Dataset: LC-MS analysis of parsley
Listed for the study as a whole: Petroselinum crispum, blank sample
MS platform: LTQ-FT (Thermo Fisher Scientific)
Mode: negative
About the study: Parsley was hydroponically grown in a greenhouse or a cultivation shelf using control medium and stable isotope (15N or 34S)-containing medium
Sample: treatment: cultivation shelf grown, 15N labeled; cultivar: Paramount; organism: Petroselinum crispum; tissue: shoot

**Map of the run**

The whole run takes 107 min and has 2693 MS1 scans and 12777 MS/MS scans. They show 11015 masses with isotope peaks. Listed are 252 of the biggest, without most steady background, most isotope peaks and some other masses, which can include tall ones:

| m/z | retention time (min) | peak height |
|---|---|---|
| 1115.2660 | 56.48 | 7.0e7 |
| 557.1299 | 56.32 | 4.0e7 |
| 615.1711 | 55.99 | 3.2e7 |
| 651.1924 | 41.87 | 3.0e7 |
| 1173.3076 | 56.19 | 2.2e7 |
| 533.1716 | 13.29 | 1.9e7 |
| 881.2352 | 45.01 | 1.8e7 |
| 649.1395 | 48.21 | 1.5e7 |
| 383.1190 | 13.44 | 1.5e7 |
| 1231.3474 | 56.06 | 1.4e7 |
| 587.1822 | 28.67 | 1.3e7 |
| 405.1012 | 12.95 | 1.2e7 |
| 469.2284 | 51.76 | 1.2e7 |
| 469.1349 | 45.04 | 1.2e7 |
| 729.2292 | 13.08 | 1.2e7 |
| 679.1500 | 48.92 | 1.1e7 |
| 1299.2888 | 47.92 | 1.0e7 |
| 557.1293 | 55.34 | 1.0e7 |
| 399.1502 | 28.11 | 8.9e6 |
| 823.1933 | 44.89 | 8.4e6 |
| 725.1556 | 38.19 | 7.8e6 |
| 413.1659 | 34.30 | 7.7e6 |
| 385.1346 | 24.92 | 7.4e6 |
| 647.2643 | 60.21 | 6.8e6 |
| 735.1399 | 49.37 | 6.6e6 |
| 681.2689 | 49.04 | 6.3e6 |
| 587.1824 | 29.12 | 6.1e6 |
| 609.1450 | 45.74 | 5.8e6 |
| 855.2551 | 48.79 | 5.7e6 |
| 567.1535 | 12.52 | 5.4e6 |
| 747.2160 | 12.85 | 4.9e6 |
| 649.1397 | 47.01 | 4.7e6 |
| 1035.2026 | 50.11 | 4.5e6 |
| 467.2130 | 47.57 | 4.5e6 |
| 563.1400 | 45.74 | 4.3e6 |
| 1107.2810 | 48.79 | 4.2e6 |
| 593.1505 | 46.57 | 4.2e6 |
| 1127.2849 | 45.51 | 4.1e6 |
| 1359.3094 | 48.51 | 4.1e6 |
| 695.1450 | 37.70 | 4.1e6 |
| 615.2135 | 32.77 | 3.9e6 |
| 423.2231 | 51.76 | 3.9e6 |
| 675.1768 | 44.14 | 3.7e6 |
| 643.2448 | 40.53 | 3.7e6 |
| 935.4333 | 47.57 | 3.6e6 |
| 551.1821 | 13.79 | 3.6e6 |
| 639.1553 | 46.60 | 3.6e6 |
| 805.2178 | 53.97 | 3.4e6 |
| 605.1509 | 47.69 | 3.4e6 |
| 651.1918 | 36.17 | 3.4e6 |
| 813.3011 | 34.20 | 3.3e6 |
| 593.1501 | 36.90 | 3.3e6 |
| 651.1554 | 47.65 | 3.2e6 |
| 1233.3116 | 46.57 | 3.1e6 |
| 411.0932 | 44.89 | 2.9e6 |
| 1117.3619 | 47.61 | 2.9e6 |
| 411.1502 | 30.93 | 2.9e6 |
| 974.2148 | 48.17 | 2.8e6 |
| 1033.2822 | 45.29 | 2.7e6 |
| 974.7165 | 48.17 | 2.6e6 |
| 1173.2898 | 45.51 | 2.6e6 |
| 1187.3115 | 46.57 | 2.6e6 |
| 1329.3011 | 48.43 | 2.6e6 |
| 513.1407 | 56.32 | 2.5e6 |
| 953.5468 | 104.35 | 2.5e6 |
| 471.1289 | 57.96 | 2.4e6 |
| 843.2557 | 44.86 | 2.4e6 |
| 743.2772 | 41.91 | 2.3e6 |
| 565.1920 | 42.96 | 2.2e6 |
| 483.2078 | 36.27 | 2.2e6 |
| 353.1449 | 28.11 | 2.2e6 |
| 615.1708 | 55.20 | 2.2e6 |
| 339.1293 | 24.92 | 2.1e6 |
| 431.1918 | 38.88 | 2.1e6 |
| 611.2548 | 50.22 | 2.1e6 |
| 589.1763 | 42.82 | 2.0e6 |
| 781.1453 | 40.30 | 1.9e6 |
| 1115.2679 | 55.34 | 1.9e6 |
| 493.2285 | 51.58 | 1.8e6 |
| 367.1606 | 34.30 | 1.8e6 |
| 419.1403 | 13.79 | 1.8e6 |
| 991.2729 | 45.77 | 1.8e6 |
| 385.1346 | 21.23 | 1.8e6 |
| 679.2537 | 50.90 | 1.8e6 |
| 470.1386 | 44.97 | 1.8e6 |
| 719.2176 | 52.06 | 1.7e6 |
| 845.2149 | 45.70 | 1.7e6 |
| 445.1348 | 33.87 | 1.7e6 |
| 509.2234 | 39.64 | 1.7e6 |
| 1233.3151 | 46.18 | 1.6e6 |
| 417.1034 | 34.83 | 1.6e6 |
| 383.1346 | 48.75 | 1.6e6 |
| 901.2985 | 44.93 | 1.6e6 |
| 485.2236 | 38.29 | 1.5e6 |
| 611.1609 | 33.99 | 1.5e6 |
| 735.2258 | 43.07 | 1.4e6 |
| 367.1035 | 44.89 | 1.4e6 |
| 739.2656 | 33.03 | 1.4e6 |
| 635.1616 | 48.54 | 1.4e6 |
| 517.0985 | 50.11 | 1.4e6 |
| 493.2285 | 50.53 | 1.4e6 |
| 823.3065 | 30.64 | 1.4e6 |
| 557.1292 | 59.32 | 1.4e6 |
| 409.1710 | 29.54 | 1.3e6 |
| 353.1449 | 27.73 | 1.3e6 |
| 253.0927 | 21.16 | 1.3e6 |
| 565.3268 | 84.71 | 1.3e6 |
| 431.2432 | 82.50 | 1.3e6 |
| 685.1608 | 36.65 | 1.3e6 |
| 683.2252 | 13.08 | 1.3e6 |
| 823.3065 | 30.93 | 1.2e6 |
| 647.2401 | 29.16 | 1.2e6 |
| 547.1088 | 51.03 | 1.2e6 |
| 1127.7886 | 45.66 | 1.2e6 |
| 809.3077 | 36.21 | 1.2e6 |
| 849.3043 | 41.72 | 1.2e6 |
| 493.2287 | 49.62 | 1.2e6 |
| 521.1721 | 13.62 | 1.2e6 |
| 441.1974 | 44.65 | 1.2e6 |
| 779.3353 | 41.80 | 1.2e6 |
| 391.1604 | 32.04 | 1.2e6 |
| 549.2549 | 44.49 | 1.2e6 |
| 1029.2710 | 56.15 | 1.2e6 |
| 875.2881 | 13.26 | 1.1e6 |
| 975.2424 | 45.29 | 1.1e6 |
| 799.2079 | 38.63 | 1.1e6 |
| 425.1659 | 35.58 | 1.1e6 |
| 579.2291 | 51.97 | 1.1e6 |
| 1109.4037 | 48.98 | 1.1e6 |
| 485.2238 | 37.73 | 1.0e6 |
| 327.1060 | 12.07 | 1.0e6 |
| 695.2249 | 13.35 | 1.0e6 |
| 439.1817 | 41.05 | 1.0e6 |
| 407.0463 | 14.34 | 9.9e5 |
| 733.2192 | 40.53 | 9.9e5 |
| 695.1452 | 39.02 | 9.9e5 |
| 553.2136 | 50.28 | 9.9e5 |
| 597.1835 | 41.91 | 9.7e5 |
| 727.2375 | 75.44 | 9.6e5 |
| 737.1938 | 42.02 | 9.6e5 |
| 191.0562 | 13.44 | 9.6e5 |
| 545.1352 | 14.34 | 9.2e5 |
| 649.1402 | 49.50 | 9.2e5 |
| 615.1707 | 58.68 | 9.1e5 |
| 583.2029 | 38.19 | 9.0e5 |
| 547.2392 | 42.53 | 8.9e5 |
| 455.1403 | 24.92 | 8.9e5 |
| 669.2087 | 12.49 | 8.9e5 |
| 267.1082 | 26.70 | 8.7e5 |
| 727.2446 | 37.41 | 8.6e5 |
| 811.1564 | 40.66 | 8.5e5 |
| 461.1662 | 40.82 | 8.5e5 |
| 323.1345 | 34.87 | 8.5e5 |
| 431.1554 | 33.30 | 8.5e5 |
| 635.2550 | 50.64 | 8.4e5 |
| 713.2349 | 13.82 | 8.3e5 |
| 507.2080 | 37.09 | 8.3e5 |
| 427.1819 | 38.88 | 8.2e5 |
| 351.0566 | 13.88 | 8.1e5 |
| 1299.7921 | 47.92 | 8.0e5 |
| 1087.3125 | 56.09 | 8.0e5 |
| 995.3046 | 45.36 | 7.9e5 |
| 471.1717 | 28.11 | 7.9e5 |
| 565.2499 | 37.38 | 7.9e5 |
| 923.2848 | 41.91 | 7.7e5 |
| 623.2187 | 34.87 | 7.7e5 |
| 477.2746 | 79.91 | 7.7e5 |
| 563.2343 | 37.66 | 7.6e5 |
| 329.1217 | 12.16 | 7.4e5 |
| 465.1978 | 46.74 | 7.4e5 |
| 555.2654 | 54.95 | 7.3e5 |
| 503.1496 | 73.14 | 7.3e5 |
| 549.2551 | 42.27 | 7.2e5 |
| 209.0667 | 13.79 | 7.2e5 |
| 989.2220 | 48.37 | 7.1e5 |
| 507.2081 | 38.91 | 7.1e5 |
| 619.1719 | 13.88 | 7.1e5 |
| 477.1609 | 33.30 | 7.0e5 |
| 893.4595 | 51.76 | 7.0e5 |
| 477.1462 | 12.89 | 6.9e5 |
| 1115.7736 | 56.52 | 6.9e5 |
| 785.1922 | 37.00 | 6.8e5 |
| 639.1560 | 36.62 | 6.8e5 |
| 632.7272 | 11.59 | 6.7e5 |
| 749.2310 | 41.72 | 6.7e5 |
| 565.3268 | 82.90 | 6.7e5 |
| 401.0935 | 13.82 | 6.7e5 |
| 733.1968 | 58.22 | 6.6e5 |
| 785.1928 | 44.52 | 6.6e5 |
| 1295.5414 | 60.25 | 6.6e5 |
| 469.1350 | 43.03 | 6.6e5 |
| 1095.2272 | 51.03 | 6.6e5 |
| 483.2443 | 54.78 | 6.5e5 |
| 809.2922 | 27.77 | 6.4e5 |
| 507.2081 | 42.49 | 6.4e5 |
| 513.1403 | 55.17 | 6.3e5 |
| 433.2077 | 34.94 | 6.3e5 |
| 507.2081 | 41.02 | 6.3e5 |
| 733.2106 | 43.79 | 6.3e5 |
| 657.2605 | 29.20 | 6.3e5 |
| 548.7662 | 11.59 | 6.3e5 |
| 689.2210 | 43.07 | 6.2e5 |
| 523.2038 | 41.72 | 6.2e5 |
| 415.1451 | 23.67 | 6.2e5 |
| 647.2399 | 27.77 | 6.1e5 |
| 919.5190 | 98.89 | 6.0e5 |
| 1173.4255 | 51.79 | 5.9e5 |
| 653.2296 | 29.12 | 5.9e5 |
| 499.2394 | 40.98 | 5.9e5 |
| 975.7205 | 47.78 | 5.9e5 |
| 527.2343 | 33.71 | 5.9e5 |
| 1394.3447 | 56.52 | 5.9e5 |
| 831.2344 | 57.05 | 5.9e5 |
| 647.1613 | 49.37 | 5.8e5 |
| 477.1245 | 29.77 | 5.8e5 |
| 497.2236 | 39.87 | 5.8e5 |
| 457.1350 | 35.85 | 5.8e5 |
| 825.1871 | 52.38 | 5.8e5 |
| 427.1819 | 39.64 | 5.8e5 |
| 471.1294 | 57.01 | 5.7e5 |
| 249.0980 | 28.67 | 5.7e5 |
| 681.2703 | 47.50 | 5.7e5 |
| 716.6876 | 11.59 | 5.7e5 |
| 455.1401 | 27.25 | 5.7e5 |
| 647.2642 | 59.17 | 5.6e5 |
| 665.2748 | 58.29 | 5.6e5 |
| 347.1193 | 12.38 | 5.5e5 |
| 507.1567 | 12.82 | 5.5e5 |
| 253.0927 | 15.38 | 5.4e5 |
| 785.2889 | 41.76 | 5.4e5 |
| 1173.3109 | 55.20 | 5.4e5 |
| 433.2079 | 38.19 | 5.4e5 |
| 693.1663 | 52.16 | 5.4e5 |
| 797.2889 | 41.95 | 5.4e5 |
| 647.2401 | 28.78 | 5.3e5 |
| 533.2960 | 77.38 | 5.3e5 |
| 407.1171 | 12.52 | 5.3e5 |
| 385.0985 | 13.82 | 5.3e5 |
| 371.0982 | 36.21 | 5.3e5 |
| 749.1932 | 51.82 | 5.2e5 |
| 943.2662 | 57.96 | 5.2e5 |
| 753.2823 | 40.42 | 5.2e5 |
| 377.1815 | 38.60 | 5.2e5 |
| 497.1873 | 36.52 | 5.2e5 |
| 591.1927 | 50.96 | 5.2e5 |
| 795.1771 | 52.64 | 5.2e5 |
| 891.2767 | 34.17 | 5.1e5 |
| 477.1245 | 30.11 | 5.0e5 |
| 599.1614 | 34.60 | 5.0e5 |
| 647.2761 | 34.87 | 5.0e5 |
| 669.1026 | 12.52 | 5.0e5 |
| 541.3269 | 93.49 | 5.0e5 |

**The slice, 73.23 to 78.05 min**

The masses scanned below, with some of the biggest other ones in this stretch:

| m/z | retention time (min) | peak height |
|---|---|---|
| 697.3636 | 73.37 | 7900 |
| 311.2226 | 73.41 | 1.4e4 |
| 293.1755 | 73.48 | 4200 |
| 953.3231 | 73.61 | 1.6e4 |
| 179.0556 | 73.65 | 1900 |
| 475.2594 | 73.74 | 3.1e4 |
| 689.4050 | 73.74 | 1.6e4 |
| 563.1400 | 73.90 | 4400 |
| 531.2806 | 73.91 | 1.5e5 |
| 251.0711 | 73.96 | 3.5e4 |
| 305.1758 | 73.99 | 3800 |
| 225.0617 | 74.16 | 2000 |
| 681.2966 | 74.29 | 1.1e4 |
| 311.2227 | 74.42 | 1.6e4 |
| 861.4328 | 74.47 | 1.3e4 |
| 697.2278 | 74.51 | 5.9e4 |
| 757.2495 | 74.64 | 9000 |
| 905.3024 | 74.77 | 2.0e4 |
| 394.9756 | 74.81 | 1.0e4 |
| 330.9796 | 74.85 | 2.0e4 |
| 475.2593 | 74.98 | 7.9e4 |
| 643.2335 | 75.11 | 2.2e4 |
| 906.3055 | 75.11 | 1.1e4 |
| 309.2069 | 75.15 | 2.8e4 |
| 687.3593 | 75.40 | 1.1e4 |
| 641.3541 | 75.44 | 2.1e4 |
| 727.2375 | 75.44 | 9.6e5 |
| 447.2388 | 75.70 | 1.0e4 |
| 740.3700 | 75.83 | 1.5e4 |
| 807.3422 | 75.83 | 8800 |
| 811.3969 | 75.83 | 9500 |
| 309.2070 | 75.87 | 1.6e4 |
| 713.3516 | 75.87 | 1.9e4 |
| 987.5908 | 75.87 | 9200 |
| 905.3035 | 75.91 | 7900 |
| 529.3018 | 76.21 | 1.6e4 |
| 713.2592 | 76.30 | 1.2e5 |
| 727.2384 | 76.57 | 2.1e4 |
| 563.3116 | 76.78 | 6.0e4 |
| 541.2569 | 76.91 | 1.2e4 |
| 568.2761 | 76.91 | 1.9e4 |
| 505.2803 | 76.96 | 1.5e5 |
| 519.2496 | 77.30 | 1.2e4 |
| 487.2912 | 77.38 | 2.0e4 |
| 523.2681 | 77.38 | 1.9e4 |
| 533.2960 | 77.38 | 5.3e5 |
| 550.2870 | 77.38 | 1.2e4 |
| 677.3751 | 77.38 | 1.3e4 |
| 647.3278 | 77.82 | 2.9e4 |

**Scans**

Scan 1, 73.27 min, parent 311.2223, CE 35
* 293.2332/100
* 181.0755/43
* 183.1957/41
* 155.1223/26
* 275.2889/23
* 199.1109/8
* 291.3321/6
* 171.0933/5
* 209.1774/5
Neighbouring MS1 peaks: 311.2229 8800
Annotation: Ion formula probably C18H31O4-. This scan alone may not settle the call. Much of the strong signal is not assigned to this ion.

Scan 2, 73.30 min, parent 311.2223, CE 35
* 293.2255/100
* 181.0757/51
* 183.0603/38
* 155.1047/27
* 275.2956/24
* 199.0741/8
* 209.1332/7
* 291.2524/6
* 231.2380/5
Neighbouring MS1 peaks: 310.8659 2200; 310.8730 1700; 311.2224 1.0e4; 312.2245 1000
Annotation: Ion formula probably C18H31O4-. This scan alone may not settle the call. Much of the strong signal is not assigned to this ion.

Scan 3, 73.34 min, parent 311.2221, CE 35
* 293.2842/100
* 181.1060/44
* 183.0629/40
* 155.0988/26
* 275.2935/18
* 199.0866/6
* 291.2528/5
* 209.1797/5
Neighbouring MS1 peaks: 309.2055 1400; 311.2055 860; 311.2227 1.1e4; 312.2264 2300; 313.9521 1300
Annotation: Ion formula probably C18H31O4-. Much of the strong signal is not assigned to this ion.

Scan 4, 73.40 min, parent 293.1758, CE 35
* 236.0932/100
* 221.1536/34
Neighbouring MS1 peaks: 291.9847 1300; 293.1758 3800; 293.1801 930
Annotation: Ion formula probably C17H25O4-. Much of the strong signal is not assigned to this ion.

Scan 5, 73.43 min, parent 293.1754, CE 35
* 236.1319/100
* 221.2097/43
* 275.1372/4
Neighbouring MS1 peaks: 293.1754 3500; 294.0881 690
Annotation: Ion formula probably C17H25O4-. This scan alone may not settle the call. Much of the strong signal is not assigned to this ion.

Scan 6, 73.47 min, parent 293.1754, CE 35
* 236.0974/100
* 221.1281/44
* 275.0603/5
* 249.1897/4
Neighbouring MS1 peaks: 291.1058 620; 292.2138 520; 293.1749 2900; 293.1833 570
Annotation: Ion formula probably C17H25O4-. Much of the strong signal is not assigned to this ion.

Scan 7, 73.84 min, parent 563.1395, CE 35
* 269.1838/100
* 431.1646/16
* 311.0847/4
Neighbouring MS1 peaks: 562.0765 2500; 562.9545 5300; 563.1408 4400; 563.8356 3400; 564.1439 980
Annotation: Composition C26H27O14-; not identified further. This scan alone may not settle the call. Much of the strong signal is not assigned to this ion. The spectrum may be mixed.

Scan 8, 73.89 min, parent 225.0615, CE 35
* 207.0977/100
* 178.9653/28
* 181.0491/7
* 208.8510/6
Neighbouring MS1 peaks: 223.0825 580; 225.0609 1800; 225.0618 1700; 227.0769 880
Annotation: Composition C7H13O8-; not identified further. This scan alone may not settle the call. Much of the strong signal is not assigned to this ion.

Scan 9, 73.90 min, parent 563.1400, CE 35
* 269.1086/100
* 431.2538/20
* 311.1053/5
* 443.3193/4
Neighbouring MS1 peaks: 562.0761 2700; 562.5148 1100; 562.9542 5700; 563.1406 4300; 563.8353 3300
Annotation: Composition C26H27O14-; not identified further. This scan alone may not settle the call. Much of the strong signal is not assigned to this ion. The spectrum may be mixed.

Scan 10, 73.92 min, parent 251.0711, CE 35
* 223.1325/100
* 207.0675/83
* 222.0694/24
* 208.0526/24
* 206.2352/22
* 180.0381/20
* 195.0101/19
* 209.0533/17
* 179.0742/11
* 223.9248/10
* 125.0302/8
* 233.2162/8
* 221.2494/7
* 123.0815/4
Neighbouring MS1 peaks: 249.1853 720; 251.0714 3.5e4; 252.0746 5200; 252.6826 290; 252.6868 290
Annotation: Ion formula probably C16H11O3-. This scan alone may not settle the call.

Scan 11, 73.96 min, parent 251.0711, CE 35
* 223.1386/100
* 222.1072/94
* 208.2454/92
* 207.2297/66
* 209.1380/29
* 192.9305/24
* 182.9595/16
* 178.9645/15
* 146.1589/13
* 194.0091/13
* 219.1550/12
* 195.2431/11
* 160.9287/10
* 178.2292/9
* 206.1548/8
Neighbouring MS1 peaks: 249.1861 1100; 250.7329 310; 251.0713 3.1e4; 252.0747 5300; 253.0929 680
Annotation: Ion formula probably C16H11O3-. This scan alone may not settle the call.

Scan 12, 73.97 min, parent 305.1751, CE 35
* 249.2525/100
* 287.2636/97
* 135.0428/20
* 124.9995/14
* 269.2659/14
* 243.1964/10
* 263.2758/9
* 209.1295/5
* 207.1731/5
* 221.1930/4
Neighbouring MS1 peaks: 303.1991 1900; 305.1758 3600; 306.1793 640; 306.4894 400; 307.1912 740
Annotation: Composition C18H25O4-; not identified further. This scan alone may not settle the call. Much of the strong signal is not assigned to this ion.

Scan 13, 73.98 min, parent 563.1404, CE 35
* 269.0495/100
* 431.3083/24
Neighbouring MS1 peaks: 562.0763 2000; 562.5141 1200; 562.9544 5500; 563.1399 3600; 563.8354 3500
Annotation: Ion C26H27O14-, likely [M-H]- of C26H28O14; structure open. The spectrum may be mixed.

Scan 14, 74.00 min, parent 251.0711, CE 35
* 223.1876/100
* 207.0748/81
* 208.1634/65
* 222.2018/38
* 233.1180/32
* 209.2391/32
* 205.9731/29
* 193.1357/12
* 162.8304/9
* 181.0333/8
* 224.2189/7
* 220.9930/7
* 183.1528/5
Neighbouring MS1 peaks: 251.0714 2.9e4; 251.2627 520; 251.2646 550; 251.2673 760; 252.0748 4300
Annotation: Ion formula probably C16H11O3-. This scan alone may not settle the call.

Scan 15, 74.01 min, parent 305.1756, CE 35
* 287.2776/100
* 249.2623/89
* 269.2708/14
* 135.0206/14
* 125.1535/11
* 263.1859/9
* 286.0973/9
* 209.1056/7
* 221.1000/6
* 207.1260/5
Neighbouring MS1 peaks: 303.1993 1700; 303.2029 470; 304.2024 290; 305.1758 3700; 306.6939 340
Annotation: Composition C18H25O4-; not identified further. This scan alone may not settle the call. Much of the strong signal is not assigned to this ion.

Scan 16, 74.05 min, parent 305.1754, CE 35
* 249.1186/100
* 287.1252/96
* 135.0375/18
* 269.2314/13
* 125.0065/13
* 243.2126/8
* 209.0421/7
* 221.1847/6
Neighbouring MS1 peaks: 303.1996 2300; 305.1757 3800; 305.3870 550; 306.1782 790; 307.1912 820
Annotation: Composition C18H25O4-; not identified further. This scan alone may not settle the call. Much of the strong signal is not assigned to this ion.

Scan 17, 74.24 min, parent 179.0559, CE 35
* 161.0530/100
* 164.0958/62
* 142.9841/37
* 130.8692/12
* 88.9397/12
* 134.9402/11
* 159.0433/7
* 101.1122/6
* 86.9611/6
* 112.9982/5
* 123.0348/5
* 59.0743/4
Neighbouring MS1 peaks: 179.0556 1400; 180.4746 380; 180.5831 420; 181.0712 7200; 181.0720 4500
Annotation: Ion formula probably C6H11O6-. Another ion of the same compound would help confirm this. Much of the strong signal is not assigned to this ion.

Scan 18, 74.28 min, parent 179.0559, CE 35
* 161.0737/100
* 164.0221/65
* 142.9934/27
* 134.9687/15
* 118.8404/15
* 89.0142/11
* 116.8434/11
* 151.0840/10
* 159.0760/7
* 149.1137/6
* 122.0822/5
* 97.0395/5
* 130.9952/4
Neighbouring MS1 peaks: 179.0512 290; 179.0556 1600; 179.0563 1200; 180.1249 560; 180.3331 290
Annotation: Ion formula probably C6H11O6-. Much of the strong signal is not assigned to this ion.

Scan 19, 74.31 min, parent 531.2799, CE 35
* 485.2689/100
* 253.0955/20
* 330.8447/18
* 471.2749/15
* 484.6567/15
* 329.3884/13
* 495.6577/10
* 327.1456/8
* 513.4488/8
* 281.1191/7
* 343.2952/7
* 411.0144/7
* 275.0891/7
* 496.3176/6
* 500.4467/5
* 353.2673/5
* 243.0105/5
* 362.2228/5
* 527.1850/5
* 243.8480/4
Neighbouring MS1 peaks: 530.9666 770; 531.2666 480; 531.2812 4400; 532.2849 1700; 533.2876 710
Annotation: Ion formula probably C26H43O11-.

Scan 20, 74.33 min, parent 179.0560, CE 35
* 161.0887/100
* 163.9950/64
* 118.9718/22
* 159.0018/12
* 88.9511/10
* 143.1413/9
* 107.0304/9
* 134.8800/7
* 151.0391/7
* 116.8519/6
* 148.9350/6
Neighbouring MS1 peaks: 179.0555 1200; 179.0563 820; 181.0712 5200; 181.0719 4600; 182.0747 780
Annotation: Ion formula probably C6H11O6-. Much of the strong signal is not assigned to this ion.

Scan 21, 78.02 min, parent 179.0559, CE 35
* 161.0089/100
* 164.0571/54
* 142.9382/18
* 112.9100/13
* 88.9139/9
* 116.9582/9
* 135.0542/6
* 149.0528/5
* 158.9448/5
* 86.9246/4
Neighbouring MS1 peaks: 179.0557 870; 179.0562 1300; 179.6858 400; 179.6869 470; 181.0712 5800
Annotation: Ion formula probably C6H11O6-. Much of the strong signal is not assigned to this ion. The spectrum may be mixed.

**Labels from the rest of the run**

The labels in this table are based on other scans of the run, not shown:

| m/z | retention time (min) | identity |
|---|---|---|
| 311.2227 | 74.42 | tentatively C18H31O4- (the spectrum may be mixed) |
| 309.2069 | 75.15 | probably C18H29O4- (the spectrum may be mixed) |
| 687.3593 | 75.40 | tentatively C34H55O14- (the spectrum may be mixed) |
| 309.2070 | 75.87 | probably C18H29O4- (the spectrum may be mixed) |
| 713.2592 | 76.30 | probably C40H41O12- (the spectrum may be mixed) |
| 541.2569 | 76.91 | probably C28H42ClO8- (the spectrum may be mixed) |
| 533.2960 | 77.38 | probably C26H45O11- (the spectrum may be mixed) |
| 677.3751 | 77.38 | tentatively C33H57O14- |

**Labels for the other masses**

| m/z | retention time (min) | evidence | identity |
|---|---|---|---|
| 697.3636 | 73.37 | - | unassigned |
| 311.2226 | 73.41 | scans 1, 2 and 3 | tentatively C18H31O4- (the spectrum may be mixed) |
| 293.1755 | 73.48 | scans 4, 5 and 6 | tentatively C17H25O4- (the spectrum may be mixed) |
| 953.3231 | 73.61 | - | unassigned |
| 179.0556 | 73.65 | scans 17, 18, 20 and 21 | tentatively C6H11O6- (the spectrum may be mixed) |
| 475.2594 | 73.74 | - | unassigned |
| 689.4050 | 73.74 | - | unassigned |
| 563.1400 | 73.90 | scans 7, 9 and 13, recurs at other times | probably C26H28O14 [M-H]- (the spectrum may be mixed) (perhaps background, or a peak's tail) |
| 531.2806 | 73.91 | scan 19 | tentatively C26H43O11- |
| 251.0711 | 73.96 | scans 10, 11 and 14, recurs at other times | tentatively C16H11O3- (perhaps background, or a peak's tail) |
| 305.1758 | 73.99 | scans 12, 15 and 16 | probably C18H25O4- (the spectrum may be mixed) |
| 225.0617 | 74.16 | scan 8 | probably C7H13O8- (the spectrum may be mixed) |
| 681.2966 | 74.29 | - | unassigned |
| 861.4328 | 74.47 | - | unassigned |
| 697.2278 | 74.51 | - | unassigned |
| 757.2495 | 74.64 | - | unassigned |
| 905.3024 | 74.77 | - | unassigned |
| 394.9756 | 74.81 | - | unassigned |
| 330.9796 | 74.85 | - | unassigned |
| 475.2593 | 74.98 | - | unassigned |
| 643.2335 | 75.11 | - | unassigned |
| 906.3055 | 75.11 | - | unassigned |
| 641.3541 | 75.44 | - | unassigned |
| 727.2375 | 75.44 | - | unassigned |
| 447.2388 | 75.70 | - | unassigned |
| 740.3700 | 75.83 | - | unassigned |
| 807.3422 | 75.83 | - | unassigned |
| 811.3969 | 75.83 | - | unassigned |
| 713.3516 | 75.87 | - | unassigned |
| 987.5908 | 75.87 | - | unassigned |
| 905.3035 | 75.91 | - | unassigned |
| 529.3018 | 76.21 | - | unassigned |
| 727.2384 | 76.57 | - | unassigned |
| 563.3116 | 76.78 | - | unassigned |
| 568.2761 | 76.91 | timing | probably [M+NO3]- of the molecule that gives 541.2569 (C28H42O8) |
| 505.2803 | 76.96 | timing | probably [M-H]- of the molecule that gives 541.2569 (C28H42O8) |
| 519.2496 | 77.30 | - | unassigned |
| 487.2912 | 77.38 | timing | probably [M-H]- of the molecule that gives 533.2960 (C25H44O9) |
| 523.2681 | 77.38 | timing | probably [M+Cl]- of the molecule that gives 533.2960 (C25H44O9) |
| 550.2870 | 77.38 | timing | probably [M+NO3]- of the molecule that gives 533.2960 (C25H44O9) |
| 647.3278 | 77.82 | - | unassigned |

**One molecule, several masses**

- At 76.91 min, 3 masses probably come from one molecule, C28H42O8: 541.2569 [M+Cl]-, 505.2803 [M-H]- and 568.2761 [M+NO3]-.
- At 77.38 min, 4 masses probably come from one molecule, C25H44O9: 533.2960 [M+HCOO]-, 487.2912 [M-H]-, 523.2681 [M+Cl]- and 550.2870 [M+NO3]-.